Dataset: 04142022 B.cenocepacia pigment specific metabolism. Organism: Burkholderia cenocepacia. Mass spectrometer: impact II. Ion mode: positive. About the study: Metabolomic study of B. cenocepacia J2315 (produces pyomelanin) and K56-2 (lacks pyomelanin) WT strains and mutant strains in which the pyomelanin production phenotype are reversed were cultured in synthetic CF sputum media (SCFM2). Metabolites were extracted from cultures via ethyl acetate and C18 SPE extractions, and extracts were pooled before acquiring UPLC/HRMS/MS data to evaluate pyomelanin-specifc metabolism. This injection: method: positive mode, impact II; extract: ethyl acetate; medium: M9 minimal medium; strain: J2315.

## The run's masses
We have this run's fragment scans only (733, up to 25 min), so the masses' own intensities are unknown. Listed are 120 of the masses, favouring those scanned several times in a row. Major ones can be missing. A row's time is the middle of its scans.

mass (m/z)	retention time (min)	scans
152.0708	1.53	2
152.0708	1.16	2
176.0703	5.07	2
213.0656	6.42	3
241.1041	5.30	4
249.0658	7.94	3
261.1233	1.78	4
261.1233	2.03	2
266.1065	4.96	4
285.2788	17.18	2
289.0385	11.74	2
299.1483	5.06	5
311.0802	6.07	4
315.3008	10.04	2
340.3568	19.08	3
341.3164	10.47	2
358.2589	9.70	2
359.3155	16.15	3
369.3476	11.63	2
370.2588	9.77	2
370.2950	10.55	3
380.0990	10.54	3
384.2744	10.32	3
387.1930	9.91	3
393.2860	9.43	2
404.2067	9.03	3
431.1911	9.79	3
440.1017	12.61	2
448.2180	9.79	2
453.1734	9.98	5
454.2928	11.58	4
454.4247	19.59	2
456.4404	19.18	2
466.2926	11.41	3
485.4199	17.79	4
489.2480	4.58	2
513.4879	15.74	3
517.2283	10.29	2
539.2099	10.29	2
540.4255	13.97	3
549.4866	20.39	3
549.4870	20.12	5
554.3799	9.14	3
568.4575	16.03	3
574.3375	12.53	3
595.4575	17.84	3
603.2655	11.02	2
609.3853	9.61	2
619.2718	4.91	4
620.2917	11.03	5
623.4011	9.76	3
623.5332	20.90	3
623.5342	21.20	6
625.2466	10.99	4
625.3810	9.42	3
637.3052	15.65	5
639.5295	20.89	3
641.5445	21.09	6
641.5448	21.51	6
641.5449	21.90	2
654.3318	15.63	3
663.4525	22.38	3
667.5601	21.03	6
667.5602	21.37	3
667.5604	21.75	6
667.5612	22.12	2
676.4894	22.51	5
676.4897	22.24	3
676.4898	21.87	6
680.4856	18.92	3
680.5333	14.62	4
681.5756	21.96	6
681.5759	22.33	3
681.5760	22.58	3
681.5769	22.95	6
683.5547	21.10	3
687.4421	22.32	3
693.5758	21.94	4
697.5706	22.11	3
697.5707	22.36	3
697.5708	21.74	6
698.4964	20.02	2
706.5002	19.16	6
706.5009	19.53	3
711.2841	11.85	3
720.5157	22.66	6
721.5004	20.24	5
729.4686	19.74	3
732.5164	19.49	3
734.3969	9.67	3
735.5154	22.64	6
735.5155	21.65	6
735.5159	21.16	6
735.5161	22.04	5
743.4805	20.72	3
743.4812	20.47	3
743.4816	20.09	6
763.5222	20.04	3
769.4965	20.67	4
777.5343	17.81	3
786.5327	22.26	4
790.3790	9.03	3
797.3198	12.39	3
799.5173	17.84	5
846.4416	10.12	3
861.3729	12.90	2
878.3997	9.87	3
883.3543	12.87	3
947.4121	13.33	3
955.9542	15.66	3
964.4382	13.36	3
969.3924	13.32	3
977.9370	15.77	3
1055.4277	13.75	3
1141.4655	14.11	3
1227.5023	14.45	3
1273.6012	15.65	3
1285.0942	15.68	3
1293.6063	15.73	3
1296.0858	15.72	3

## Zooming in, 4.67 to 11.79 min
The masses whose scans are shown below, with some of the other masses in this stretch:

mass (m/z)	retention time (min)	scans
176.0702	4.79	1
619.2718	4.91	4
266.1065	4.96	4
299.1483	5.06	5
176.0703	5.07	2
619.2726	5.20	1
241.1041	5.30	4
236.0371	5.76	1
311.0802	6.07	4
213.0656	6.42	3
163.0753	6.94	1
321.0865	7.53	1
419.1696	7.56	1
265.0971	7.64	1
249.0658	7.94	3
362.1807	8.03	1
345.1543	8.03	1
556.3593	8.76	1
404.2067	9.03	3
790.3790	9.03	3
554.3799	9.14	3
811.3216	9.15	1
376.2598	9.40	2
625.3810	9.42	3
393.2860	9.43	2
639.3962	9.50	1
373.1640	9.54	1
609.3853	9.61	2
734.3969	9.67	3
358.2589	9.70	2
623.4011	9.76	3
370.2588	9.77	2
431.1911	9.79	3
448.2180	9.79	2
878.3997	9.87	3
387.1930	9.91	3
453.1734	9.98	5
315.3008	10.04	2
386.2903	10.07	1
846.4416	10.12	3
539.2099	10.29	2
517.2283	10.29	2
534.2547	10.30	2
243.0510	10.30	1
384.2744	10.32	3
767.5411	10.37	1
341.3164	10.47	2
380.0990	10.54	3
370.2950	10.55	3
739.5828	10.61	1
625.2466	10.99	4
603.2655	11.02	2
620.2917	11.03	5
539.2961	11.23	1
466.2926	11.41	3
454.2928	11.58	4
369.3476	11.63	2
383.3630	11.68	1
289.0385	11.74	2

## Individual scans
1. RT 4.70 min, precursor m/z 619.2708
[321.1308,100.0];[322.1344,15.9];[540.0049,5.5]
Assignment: The ion is C30H44NaO12+. Estimated probability 0.91.
Peaks: 321.1308 C15H22NaO6+

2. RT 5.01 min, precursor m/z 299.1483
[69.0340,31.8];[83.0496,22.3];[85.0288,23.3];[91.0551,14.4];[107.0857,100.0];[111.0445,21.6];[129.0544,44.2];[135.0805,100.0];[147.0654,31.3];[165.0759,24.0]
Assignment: Ion C15H23O6+, likely [M+H]+ of C15H22O6; structure open. Estimated probability 0.97.
Peaks: 165.0759 C6H13O5+; 147.0654 C6H11O4+; 135.0805 C9H11O+; 129.0544 C6H9O3+; 111.0445 C6H7O2+; 107.0857 C8H11+; 91.0551 C7H7+; 85.0288 C4H5O2+; 83.0496 C5H7O+; 69.0340 C4H5O+
Structure candidates for C15H22O6 [M+H]+, most likely first: Cc1ccc(C2OCC(O)C(C(O)C(O)CO)O2)cc1C: 0.14; Cc1ccc(C2OC(CO)C(O)C(C(O)CO)O2)cc1C: 0.11; Cc1ccc(C2OCC(O)C(C(O)C(O)CO)O2)c(C)c1: 0.05; not listed: 0.70

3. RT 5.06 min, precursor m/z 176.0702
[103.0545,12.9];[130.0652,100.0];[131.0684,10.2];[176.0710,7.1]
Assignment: Likely Indole-3-acetic acid, O=C(O)Cc1c[nH]c2ccccc12 (C10H9NO2, [M+H]+). Estimated probability 0.71. Likely class: Indoles and derivatives.
Peaks: 176.0710 precursor; 130.0652 C9H8N+ indolylmethyl (quinolinium); 103.0545 C8H7+ loss of C2H3NO2
Structure candidates for C10H9NO2 [M+H]+, most likely first: Indole-3-acetic acid, O=C(O)Cc1c[nH]c2ccccc12: 0.71; not listed: 0.29

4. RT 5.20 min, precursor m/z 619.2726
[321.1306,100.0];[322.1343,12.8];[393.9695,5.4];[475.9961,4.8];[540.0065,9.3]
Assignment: The ion is C30H44NaO12+. Estimated probability 0.91.
Peaks: 321.1306 C15H22NaO6+

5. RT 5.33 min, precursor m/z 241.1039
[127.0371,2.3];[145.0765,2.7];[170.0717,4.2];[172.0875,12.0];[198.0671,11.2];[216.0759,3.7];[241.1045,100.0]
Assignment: No formula scored well. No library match.

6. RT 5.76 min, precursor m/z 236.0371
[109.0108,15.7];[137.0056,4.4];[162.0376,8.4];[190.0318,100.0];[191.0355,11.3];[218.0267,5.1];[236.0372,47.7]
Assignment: Ion C11H10NO3S+, likely [M+H]+ of C11H9NO3S; structure open. Estimated probability 0.84.
Peaks: 236.0372 precursor; 218.0267 C11H8NO2S+ loss of H2O; 190.0318 C10H8NOS+ loss of CH2O2; 162.0376 C9H8NS+ loss of C2H2O3; 137.0056 C7H5OS+ loss of C4H5NO2; 109.0108 C6H5S+
Structure candidates for C11H9NO3S [M+H]+, most likely first: 2-(4-hydroxy-2-phenyl-1,3-thiazol-5-yl)acetic acid, O=C(O)Cc1sc(-c2ccccc2)nc1O: 0.16; Cc1sc(-c2ccccc2O)nc1C(=O)O (in silico): 0.03; O=C(c1ccccc1)C(O)c1nc(O)cs1 (in silico): 0.03; not listed: 0.78

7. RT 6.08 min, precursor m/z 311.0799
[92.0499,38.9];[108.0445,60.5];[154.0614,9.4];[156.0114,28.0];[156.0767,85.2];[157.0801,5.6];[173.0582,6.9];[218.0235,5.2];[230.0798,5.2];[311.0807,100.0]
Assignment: Level 2: Sulfadimethoxine | C12H14N4O4S | [M+H]+ | COc1cc(NS(=O)(=O)c2ccc(N)cc2)nc(OC)n1 The isomer Sulfadoxine (COc1ncnc(NS(=O)(=O)c2ccc(N)cc2)c1OC) fits about as well. Class: Benzenoids / Benzene and substituted derivatives.
Peaks: 311.0807 precursor; 218.0235 C6H8N3O4S+ loss of C6H7N; 156.0767 C6H10N3O2+; 156.0114 C6H6NO2S+; 154.0614 C6H8N3O2+; 108.0445 C6H6NO+; 92.0499 C6H6N+

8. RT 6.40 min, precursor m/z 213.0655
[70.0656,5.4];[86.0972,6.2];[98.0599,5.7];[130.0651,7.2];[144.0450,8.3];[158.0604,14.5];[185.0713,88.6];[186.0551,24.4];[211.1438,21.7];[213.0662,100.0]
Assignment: [M+H]+ of C12H8N2O2. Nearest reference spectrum 2-Amino-3H-phenoxazin-3-one, Nc1cc2nc3ccccc3oc-2cc1=O; the fit is partial, so an isomer is as likely. Compound class: Benzoxazines.
Peaks: 213.0662 precursor; 186.0551 C11H8NO2+ loss of HCN; 185.0713 C11H9N2O+ loss of CO; 158.0604 C10H8NO+ loss of C2HNO; 144.0450 C9H6NO+ loss of C3H3NO; 130.0651 C9H8N+ loss of C3HNO2

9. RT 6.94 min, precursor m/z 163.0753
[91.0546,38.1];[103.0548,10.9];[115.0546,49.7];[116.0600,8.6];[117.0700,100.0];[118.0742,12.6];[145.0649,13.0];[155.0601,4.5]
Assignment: Ion C10H11O2+, likely [M+H]+ of C10H10O2; structure open. Estimated probability 0.95.
Peaks: 145.0649 C10H9O+ loss of H2O; 117.0700 C9H9+ loss of CH2O2; 115.0546 C9H7+ loss of CH4O2; 103.0548 C8H7+ loss of C2H4O2; 91.0546 C7H7+ loss of C3H4O2

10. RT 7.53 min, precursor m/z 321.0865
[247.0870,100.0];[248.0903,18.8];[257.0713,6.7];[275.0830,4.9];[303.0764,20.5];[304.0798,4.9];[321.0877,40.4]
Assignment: Ion C18H13N2O4+, likely [M+H]+ of C18H12N2O4; structure open. Estimated probability 0.73.
Peaks: 321.0877 precursor; 303.0764 C18H11N2O3+ loss of H2O; 275.0830 C17H11N2O2+ loss of CH2O2; 257.0713 C17H9N2O+ loss of CH2O2 + H2O; 247.0870 C16H11N2O+ loss of C2H2O3

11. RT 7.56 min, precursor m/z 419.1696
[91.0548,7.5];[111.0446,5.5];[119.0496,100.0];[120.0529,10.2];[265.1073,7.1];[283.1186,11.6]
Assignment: Ion C22H27O8+, likely [M+H]+ of C22H26O8; structure open. Estimated probability 0.92. Likely class: Benzene and substituted derivatives.
Peaks: 283.1186 C14H19O6+; 265.1073 C14H17O5+; 119.0496 C8H7O+; 111.0446 C6H7O2+; 91.0548 C7H7+

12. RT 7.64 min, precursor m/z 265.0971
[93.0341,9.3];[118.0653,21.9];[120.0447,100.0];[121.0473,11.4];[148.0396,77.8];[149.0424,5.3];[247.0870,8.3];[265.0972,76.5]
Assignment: Ion C16H13N2O2+, likely [M+H]+ of C16H12N2O2; structure open. Estimated probability 0.99.
Peaks: 265.0972 precursor; 247.0870 C16H11N2O+ loss of H2O; 148.0396 C8H6NO2+; 120.0447 C7H6NO+; 118.0653 C8H8N+; 93.0341 C6H5O+
Structure candidates for C16H12N2O2 [M+H]+, most likely first: O=C1Nc2ccccc2C(=O)N2c3ccccc3CC12: 0.45; 2-hydroxy-2-(1H-indol-3-yl)-1H-indol-3-one, O=C1c2ccccc2NC1(O)c1c[nH]c2ccccc12: 0.04; not listed: 0.51

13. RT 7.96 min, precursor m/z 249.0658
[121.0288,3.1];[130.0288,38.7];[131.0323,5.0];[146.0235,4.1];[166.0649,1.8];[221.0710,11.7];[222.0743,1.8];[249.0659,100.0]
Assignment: Tryptanthrin, C15H8N2O2, [M+H]+, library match (level 2). SMILES O=C1c2ccccc2-n2c1nc1ccccc1c2=O. Belongs to Organoheterocyclic compounds / Diazanaphthalenes.
Peaks: 249.0659 precursor; 221.0710 C14H9N2O+ loss of CO; 166.0649 C12H8N+ loss of C3HNO2; 121.0288 C7H5O2+

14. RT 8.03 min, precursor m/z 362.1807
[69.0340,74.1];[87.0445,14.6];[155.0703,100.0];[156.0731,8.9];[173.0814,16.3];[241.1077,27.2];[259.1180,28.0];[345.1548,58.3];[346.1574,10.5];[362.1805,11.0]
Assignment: Ion C16H28NO8+, likely [M+NH4]+ of C16H24O8; structure open. Estimated probability 0.96.
Peaks: 362.1805 precursor; 345.1548 C16H25O8+ loss of NH3; 259.1180 C12H19O6+; 241.1077 C12H17O5+; 173.0814 C8H13O4+; 155.0703 C8H11O3+; 87.0445 C4H7O2+; 69.0340 C4H5O+
Structure candidates for C16H24O8 [M+NH4]+, most likely first: CC1CC(=O)OC(C)CC(=O)OC(C)CC(=O)OC(C)CC(=O)O1: 0.48; CC=CC(=O)OC(C)CC(=O)OC(C)CC(=O)OC(C)CC(=O)O (in silico): 0.03; not listed: 0.49

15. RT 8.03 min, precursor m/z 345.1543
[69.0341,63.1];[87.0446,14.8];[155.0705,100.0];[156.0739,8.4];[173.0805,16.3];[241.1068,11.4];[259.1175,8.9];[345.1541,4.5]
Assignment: Appears at about the same time as scan 14, and together they fit one molecule, C16H24O8, as [M+NH4]+ there and [M+H]+ here. So this ion is probably C16H25O8+.
Peaks: 345.1541 precursor; 259.1175 C12H19O6+ loss of C4H6O2; 241.1068 C12H17O5+; 173.0805 C8H13O4+; 155.0705 C8H11O3+; 87.0446 C4H7O2+; 69.0341 C4H5O+

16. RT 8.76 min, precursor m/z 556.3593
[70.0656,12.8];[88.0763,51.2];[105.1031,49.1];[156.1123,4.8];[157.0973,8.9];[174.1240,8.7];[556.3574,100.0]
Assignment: Fragments with one fitting formula: 174.1240 C7H16N3O2+, 105.1031 C4H13N2O+, 88.0763 C4H10NO+, 70.0656 C4H8N+. Ranked ion formulas (unconfirmed): C28H50N3O8+ 0.29. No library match.

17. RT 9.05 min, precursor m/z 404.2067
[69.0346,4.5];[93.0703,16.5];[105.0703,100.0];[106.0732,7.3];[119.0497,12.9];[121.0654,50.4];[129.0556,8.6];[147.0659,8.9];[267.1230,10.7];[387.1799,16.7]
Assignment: The ion is C22H30NO6+. Estimated probability 1.00.
Peaks: 387.1799 C22H27O6+ loss of NH3; 267.1230 C14H19O5+; 147.0659 C6H11O4+; 129.0556 C6H9O3+; 121.0654 C8H9O+; 119.0497 C8H7O+; 105.0703 C8H9+; 93.0703 C7H9+; 69.0346 C4H5O+

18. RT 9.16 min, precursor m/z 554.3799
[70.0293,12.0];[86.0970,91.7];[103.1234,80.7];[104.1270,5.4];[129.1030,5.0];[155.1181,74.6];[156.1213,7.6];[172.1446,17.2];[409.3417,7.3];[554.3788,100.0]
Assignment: Fragments with one fitting formula: 172.1446 C8H18N3O+, 155.1181 C8H15N2O+, 129.1030 C6H13N2O+, 103.1234 C5H15N2+, 86.0970 C5H12N+, 70.0293 C3H4NO+. Ranked ion formulas (unconfirmed): C29H52N3O7+ 0.33. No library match.

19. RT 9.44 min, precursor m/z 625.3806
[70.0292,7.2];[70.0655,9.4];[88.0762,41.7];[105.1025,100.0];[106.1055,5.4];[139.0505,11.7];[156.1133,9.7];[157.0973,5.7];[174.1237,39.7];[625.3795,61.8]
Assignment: Fragments with one fitting formula: 174.1237 C7H16N3O2+, 156.1133 C7H14N3O+, 139.0505 C6H7N2O2+, 105.1025 C4H13N2O+, 88.0762 C4H10NO+, 70.0655 C4H8N+, 70.0292 C3H4NO+. Ranked ion formulas (unconfirmed): C31H53N4O9+ 0.10. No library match.

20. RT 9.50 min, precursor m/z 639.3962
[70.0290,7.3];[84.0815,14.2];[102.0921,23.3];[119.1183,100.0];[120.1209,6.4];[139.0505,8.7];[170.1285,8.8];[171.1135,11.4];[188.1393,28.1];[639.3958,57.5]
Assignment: Fragments with one fitting formula: 171.1135 C8H15N2O2+, 170.1285 C8H16N3O+, 139.0505 C6H7N2O2+, 119.1183 C5H15N2O+, 102.0921 C5H12NO+, 84.0815 C5H10N+, 70.0290 C3H4NO+. Ranked ion formulas (unconfirmed): C32H55N4O9+ 0.08. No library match.

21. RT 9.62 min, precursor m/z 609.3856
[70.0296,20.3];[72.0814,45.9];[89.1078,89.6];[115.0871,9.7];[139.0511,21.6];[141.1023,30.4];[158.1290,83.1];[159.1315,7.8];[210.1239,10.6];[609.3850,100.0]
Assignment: Fragments with one fitting formula: 158.1290 C7H16N3O+, 115.0871 C5H11N2O+, 89.1078 C4H13N2+, 72.0814 C4H10N+, 70.0296 C3H4NO+. Ranked ion formulas (unconfirmed): C31H53N4O8+ 0.16. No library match.

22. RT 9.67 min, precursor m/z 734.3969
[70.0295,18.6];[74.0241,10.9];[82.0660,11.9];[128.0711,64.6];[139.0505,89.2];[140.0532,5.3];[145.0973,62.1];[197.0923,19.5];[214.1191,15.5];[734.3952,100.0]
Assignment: Fragments with one fitting formula: 145.0973 C6H13N2O2+, 139.0505 C6H7N2O2+, 128.0711 C6H10NO2+, 82.0660 C5H8N+, 74.0241 C2H4NO2+, 70.0295 C3H4NO+. No formula scored well. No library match.

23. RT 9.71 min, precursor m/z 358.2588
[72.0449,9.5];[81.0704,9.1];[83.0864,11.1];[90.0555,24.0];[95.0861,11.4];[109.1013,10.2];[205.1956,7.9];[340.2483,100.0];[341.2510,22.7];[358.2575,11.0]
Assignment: Ion C19H36NO5+, likely [M+H]+ of C19H35NO5; structure open. Estimated probability 0.99.
Peaks: 358.2575 precursor; 340.2483 C19H34NO4+ loss of H2O; 205.1956 C15H25+; 109.1013 C8H13+; 95.0861 C7H11+; 90.0555 C3H8NO2+; 83.0864 C6H11+; 81.0704 C6H9+; 72.0449 C3H6NO+
Structure candidates for C19H35NO5 [M+H]+, most likely first: O=C(O)CCCCCCCCCCCCCCC(=O)NCCC(=O)O (in silico): 0.17; not listed: 0.83

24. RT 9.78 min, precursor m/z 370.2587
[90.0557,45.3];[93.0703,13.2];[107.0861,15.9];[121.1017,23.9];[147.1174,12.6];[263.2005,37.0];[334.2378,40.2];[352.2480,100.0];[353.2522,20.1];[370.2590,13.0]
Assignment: The ion is C20H36NO5+. Estimated probability 0.99.
Peaks: 370.2590 precursor; 352.2480 C20H34NO4+ loss of H2O; 334.2378 C20H32NO3+ loss of 2 H2O; 263.2005 C17H27O2+; 147.1174 C11H15+; 121.1017 C9H13+; 107.0861 C8H11+; 93.0703 C7H9+; 90.0557 C3H8NO2+

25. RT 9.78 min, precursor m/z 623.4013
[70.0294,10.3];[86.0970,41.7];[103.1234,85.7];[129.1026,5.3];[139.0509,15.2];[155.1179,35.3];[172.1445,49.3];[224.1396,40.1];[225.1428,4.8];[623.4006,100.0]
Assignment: Fragments with one fitting formula: 172.1445 C8H18N3O+, 139.0509 C6H7N2O2+, 129.1026 C6H13N2O+, 103.1234 C5H15N2+, 86.0970 C5H12N+, 70.0294 C3H4NO+. Ranked ion formulas (unconfirmed): C32H55N4O8+ 0.16. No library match.

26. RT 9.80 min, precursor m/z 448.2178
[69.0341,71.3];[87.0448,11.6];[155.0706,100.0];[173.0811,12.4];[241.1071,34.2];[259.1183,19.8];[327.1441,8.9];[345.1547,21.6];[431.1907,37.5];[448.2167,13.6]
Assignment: The ion is C20H34NO10+. Estimated probability 0.96. Likely class: Carboxylic acids and derivatives.
Peaks: 448.2167 precursor; 431.1907 C20H31O10+ loss of NH3; 345.1547 C16H25O8+; 327.1441 C16H23O7+; 259.1183 C12H19O6+; 241.1071 C12H17O5+; 173.0811 C8H13O4+; 155.0706 C8H11O3+; 87.0448 C4H7O2+; 69.0341 C4H5O+

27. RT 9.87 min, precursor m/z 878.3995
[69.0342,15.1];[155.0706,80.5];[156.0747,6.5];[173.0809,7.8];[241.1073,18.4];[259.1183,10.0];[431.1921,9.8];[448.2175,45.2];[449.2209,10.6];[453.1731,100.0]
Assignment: Ion C40H64NO20+, likely [2M+NH4]+ of C20H30O10; structure open. Another ion of the same compound would help confirm this. Estimated probability 0.74.
Peaks: 453.1731 C32H23NO2+•; 448.2175 C20H34NO10+; 431.1921 C20H31O10+; 259.1183 C12H19O6+; 241.1073 C12H17O5+; 173.0809 C8H13O4+; 155.0706 C8H11O3+; 69.0342 C4H5O+

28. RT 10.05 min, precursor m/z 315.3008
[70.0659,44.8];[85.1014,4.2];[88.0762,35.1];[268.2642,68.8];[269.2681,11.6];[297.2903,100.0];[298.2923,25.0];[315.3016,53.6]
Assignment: Ion C18H39N2O2+, likely [M+H]+ of C18H38N2O2; structure open. Estimated probability 0.76.
Peaks: 315.3016 precursor; 297.2903 C18H37N2O+ loss of H2O; 268.2642 C17H34NO+ loss of CH5NO; 88.0762 C4H10NO+; 85.1014 C6H13+; 70.0659 C4H8N+

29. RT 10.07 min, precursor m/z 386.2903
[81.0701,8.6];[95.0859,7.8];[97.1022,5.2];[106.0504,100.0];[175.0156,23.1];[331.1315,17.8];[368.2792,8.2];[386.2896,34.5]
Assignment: The ion is C21H40NO5+. Estimated probability 0.99. Likely class: Carboxylic acids and derivatives.
Peaks: 386.2896 precursor; 368.2792 C21H38NO4+ loss of H2O; 106.0504 C3H8NO3+; 97.1022 C7H13+; 95.0859 C7H11+; 81.0701 C6H9+

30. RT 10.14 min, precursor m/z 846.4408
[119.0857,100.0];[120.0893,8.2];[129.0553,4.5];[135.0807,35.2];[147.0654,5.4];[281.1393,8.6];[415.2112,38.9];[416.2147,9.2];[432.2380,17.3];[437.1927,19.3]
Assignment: Fragments with one fitting formula: 135.0807 C9H11O+, 119.0857 C9H11+. No formula scored well. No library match.

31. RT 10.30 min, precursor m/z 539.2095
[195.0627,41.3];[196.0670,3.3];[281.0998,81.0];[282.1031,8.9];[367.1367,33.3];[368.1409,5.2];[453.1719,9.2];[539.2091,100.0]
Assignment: The ion is C24H36NaO12+. Estimated probability 1.00.
Peaks: 539.2091 precursor; 367.1367 C16H24NaO8+; 281.0998 C12H18NaO6+; 195.0627 C8H12NaO4+

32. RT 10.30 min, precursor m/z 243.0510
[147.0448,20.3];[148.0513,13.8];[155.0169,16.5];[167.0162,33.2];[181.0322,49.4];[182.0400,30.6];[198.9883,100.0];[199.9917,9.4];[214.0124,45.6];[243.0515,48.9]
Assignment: Ranked ion formulas (unconfirmed): C11H15O2S2+ 0.71. If C11H15O2S2+: fragment formulas: 198.9883 C8H7O2S2+, 181.0322 C9H9O2S+, 167.0162 C8H7O2S+, 155.0169 C7H7O2S+, 147.0448 C9H7O2+. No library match.

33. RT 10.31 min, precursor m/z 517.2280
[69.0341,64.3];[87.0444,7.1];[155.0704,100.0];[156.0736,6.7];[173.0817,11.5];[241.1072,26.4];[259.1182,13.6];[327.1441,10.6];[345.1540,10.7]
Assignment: Ion C24H37O12+, likely [M+H]+ of C24H36O12; structure open. Estimated probability 0.94.
Peaks: 345.1540 C16H25O8+; 327.1441 C16H23O7+; 259.1182 C12H19O6+; 241.1072 C12H17O5+; 173.0817 C8H13O4+; 155.0704 C8H11O3+; 87.0444 C4H7O2+; 69.0341 C4H5O+
Structure candidates, most likely first: CC1CC(=O)OC(C)CC(=O)OC(C)CC(=O)OC(C)CC(=O)OC(C)CC(=O)OC(C)CC(=O)O1 as [M+H]+: 0.49; CC(O)CC(=O)OC(C)CC(=O)OC(C)CC(=O)OC(C)CC(=O)OC(C)CC(=O)OC(C)CC(=O)O as [M+H-H2O]+: 0.13; CCC1OC(=O)C(CC)OC(=O)C(CC)OC(=O)C(CC)OC(=O)C(CC)OC(=O)C(CC)OC1=O as [M+H]+: 0.03; not listed: 0.35

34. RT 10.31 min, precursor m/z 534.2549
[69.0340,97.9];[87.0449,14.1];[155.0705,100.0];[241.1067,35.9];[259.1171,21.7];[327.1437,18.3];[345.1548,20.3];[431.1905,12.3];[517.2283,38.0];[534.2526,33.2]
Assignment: Comes out with scan 33, and the two masses fit one molecule, C24H36O12, as [M+H]+ there and [M+NH4]+ here. Tentatively CC1CC(=O)OC(C)CC(=O)OC(C)CC(=O)OC(C)CC(=O)OC(C)CC(=O)OC(C)CC(=O)O1 (C24H36O12, [M+NH4]+). Estimated probability 0.53.
Peaks: 534.2526 precursor; 517.2283 C24H37O12+ loss of NH3; 431.1905 C20H31O10+; 345.1548 C16H25O8+; 327.1437 C16H23O7+; 259.1171 C12H19O6+; 241.1067 C12H17O5+; 155.0705 C8H11O3+; 87.0449 C4H7O2+; 69.0340 C4H5O+
Structure candidates for C24H36O12 [M+NH4]+, most likely first: CC1CC(=O)OC(C)CC(=O)OC(C)CC(=O)OC(C)CC(=O)OC(C)CC(=O)OC(C)CC(=O)O1: 0.53; not listed: 0.47

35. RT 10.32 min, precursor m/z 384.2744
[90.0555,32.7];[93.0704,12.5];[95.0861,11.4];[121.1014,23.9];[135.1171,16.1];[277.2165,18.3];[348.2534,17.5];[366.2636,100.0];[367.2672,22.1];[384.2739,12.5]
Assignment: The ion is C21H38NO5+. Estimated probability 0.99.
Peaks: 384.2739 precursor; 366.2636 C21H36NO4+ loss of H2O; 348.2534 C21H34NO3+ loss of 2 H2O; 277.2165 C18H29O2+; 135.1171 C10H15+; 121.1014 C9H13+; 95.0861 C7H11+; 93.0704 C7H9+; 90.0555 C3H8NO2+

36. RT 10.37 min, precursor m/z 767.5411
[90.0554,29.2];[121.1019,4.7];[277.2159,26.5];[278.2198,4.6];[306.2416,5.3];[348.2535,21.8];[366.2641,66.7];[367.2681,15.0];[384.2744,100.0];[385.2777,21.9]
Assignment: Best ion formula, uncertain: C42H75N2O10+. Estimated probability 0.71.
Peaks: 384.2744 C21H38NO5+; 366.2641 C21H36NO4+; 348.2535 C21H34NO3+; 277.2159 C18H29O2+; 121.1019 C9H13+; 90.0554 C3H8NO2+

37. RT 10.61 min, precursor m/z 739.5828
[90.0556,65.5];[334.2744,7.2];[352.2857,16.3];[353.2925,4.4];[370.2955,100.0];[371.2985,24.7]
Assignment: Best ion formula, uncertain: C42H79N2O8+. Another ion of the same compound would help confirm this. Estimated probability 0.88.
Peaks: 370.2955 C21H40NO4+; 352.2857 C21H38NO3+; 334.2744 C21H36NO2+; 90.0556 C3H8NO2+

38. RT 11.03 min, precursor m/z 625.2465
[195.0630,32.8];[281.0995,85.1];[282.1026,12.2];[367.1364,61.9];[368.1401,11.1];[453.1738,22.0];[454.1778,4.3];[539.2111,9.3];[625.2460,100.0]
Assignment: Tentatively CC1CC(=O)OC(C)CC(=O)OC(C)CC(=O)OC(C)CC(=O)OC(C)CC(=O)OC(C)CC(=O)OC(C)CC(=O)O1 (C28H42O14, [M+Na]+). Estimated probability 0.59. Likely class: Carboxylic acids and derivatives.
Peaks: 625.2460 precursor; 539.2111 C24H36NaO12+ loss of C4H6O2; 453.1738 C20H30NaO10+; 367.1364 C16H24NaO8+; 281.0995 C12H18NaO6+; 195.0630 C8H12NaO4+
Structure candidates for C28H42O14 [M+Na]+, most likely first: CC1CC(=O)OC(C)CC(=O)OC(C)CC(=O)OC(C)CC(=O)OC(C)CC(=O)OC(C)CC(=O)OC(C)CC(=O)O1: 0.59; CCC1OC(=O)C(CC)OC(=O)C(CC)OC(=O)C(CC)OC(=O)C(CC)OC(=O)C(CC)OC(=O)C(CC)OC1=O: 0.06; not listed: 0.35

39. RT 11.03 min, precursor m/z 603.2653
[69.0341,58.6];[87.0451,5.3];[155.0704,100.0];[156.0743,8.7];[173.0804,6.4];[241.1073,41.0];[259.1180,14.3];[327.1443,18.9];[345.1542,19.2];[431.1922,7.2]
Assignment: Elutes with scan 38, and together they fit one molecule, C28H42O14, as [M+Na]+ there and [M+H]+ here. The ion is then C28H43O14+.
Peaks: 431.1922 C20H31O10+; 345.1542 C16H25O8+; 327.1443 C16H23O7+; 259.1180 C12H19O6+; 241.1073 C12H17O5+; 173.0804 C8H13O4+; 155.0704 C8H11O3+; 87.0451 C4H7O2+; 69.0341 C4H5O+
Structure candidates, most likely first: CC1CC(=O)OC(C)CC(=O)OC(C)CC(=O)OC(C)CC(=O)OC(C)CC(=O)OC(C)CC(=O)OC(C)CC(=O)O1 as [M+H]+: 0.49; CC(O)CC(=O)OC(C)CC(=O)OC(C)CC(=O)OC(C)CC(=O)OC(C)CC(=O)OC(C)CC(=O)OC(C)CC(=O)O as [M+H-H2O]+: 0.12; not listed: 0.39

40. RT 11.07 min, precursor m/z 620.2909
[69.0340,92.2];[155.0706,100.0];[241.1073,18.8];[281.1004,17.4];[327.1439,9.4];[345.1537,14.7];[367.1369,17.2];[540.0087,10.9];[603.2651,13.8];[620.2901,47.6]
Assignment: Elutes with scan 38, and the two masses fit one molecule, C28H42O14, as [M+Na]+ there and [M+NH4]+ here. Tentatively CC1CC(=O)OC(C)CC(=O)OC(C)CC(=O)OC(C)CC(=O)OC(C)CC(=O)OC(C)CC(=O)OC(C)CC(=O)O1 (C28H42O14, [M+NH4]+). Estimated probability 0.64.
Peaks: 620.2901 precursor; 603.2651 C28H43O14+ loss of NH3; 327.1439 C16H23O7+; 241.1073 C12H17O5+; 155.0706 C8H11O3+; 69.0340 C4H5O+
Structure candidates for C28H42O14 [M+NH4]+, most likely first: CC1CC(=O)OC(C)CC(=O)OC(C)CC(=O)OC(C)CC(=O)OC(C)CC(=O)OC(C)CC(=O)OC(C)CC(=O)O1: 0.64; not listed: 0.36

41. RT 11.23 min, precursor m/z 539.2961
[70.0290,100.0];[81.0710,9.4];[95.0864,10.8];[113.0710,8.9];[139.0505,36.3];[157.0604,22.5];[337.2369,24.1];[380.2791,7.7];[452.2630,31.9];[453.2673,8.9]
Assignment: Best ion formula, uncertain: C27H43N2O9+. Estimated probability 0.59.
Peaks: 380.2791 C22H38NO4+; 337.2369 C20H33O4+; 157.0604 C6H9N2O3+; 139.0505 C6H7N2O2+; 113.0710 C5H9N2O+; 95.0864 C7H11+; 81.0710 C6H9+; 70.0290 C3H4NO+

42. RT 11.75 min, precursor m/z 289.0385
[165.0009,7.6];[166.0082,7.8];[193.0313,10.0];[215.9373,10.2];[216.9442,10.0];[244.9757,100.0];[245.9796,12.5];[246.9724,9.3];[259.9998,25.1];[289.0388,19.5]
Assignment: Reads as inorganic or metal-containing ion. Estimated probability 0.80.

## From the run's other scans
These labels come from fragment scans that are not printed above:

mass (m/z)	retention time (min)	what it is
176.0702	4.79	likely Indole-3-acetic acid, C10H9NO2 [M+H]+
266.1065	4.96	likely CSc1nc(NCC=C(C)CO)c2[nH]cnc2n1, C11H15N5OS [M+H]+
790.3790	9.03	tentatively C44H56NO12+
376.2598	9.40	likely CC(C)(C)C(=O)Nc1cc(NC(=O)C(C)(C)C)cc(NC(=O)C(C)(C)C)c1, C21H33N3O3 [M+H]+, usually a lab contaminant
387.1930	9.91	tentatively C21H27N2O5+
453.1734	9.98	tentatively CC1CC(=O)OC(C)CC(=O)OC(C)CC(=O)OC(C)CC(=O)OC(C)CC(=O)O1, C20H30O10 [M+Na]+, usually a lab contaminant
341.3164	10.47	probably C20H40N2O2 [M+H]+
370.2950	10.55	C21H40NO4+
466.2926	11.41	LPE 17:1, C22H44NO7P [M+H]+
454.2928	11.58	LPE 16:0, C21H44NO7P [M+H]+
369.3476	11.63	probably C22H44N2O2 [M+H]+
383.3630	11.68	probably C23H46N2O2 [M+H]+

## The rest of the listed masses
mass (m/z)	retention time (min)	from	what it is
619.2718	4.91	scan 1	C30H44NaO12+
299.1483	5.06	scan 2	probably C15H22O6 [M+H]+
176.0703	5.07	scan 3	likely Indole-3-acetic acid, C10H9NO2 [M+H]+
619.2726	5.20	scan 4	C30H44NaO12+
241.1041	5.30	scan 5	unassigned
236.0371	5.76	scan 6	probably C11H9NO3S [M+H]+
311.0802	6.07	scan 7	putatively Sulfadimethoxine or an isomer, C12H14N4O4S [M+H]+, often an added standard
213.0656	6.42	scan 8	tentatively 2-Amino-3H-phenoxazin-3-one or an isomer, C12H8N2O2 [M+H]+
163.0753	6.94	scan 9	probably C10H10O2 [M+H]+
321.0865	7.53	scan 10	probably C18H12N2O4 [M+H]+
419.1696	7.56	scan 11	probably C22H26O8 [M+H]+
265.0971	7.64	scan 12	probably C16H12N2O2 [M+H]+
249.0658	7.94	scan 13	putatively Tryptanthrin, C15H8N2O2 [M+H]+
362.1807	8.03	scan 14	probably C16H24O8 [M+NH4]+
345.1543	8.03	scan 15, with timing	probably [M+H]+ of the molecule that gives 362.1807 (C16H24O8)
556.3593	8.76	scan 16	unassigned
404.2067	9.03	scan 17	C22H30NO6+
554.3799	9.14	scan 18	unassigned
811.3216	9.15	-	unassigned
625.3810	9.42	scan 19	unassigned
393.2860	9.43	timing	probably [M+NH4]+ of the molecule that gives 376.2598 (C21H33N3O3), usually a lab contaminant
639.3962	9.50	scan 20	unassigned
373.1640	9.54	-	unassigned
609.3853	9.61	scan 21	unassigned
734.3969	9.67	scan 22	unassigned
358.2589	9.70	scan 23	probably C19H35NO5 [M+H]+
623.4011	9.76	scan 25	unassigned
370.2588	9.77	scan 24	C20H36NO5+
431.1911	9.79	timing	probably [M+H]+ of the molecule that gives 878.3997 (C20H30O10)
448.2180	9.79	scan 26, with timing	probably [M+NH4]+ of the molecule that gives 878.3997 (C20H30O10)
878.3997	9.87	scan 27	probably C20H30O10 [2M+NH4]+
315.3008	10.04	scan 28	probably C18H38N2O2 [M+H]+
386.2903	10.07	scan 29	C21H40NO5+
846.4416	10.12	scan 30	unassigned
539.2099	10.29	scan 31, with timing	probably [M+Na]+ of the molecule that gives 534.2547 (C24H36O12), usually a lab contaminant
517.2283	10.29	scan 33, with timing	probably [M+H]+ of the molecule that gives 534.2547 (C24H36O12), usually a lab contaminant
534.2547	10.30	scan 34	tentatively CC1CC(=O)OC(C)CC(=O)OC(C)CC(=O)OC(C)CC(=O)OC(C)CC(=O)OC(C)CC(=O)O1, C24H36O12 [M+NH4]+, usually a lab contaminant
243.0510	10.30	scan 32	unassigned
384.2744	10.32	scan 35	C21H38NO5+
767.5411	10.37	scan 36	tentatively C42H75N2O10+
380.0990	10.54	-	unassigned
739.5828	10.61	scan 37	tentatively C42H79N2O8+
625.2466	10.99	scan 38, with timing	probably [M+Na]+ of the molecule that gives 620.2917 (C28H42O14), usually a lab contaminant
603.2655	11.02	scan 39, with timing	probably [M+H]+ of the molecule that gives 620.2917 (C28H42O14), usually a lab contaminant
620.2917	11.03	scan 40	tentatively CC1CC(=O)OC(C)CC(=O)OC(C)CC(=O)OC(C)CC(=O)OC(C)CC(=O)OC(C)CC(=O)OC(C)CC(=O)O1, C28H42O14 [M+NH4]+, usually a lab contaminant
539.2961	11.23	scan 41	tentatively C27H43N2O9+
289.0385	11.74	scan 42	probably an inorganic or metal-containing ion

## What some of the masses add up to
- At 8.03 min, 2 masses probably come from one molecule, C16H24O8: 362.1807 [M+NH4]+ and 345.1543 [M+H]+.
- At 9.40 min, 2 masses probably come from one molecule, likely CC(C)(C)C(=O)Nc1cc(NC(=O)C(C)(C)C)cc(NC(=O)C(C)(C)C)c1 (C21H33N3O3), usually a lab contaminant: 376.2598 [M+H]+ and 393.2860 [M+NH4]+.
- At 9.87 min, 3 masses probably come from one molecule, C20H30O10: 878.3997 [2M+NH4]+, 431.1911 [M+H]+ and 448.2180 [M+NH4]+.
- At 10.30 min, 3 masses probably come from one molecule, tentatively CC1CC(=O)OC(C)CC(=O)OC(C)CC(=O)OC(C)CC(=O)OC(C)CC(=O)OC(C)CC(=O)O1 (C24H36O12), usually a lab contaminant: 534.2547 [M+NH4]+, 517.2283 [M+H]+ and 539.2099 [M+Na]+.
- At 11.03 min, 3 masses probably come from one molecule, tentatively CC1CC(=O)OC(C)CC(=O)OC(C)CC(=O)OC(C)CC(=O)OC(C)CC(=O)OC(C)CC(=O)OC(C)CC(=O)O1 (C28H42O14), usually a lab contaminant: 620.2917 [M+NH4]+, 603.2655 [M+H]+ and 625.2466 [M+Na]+.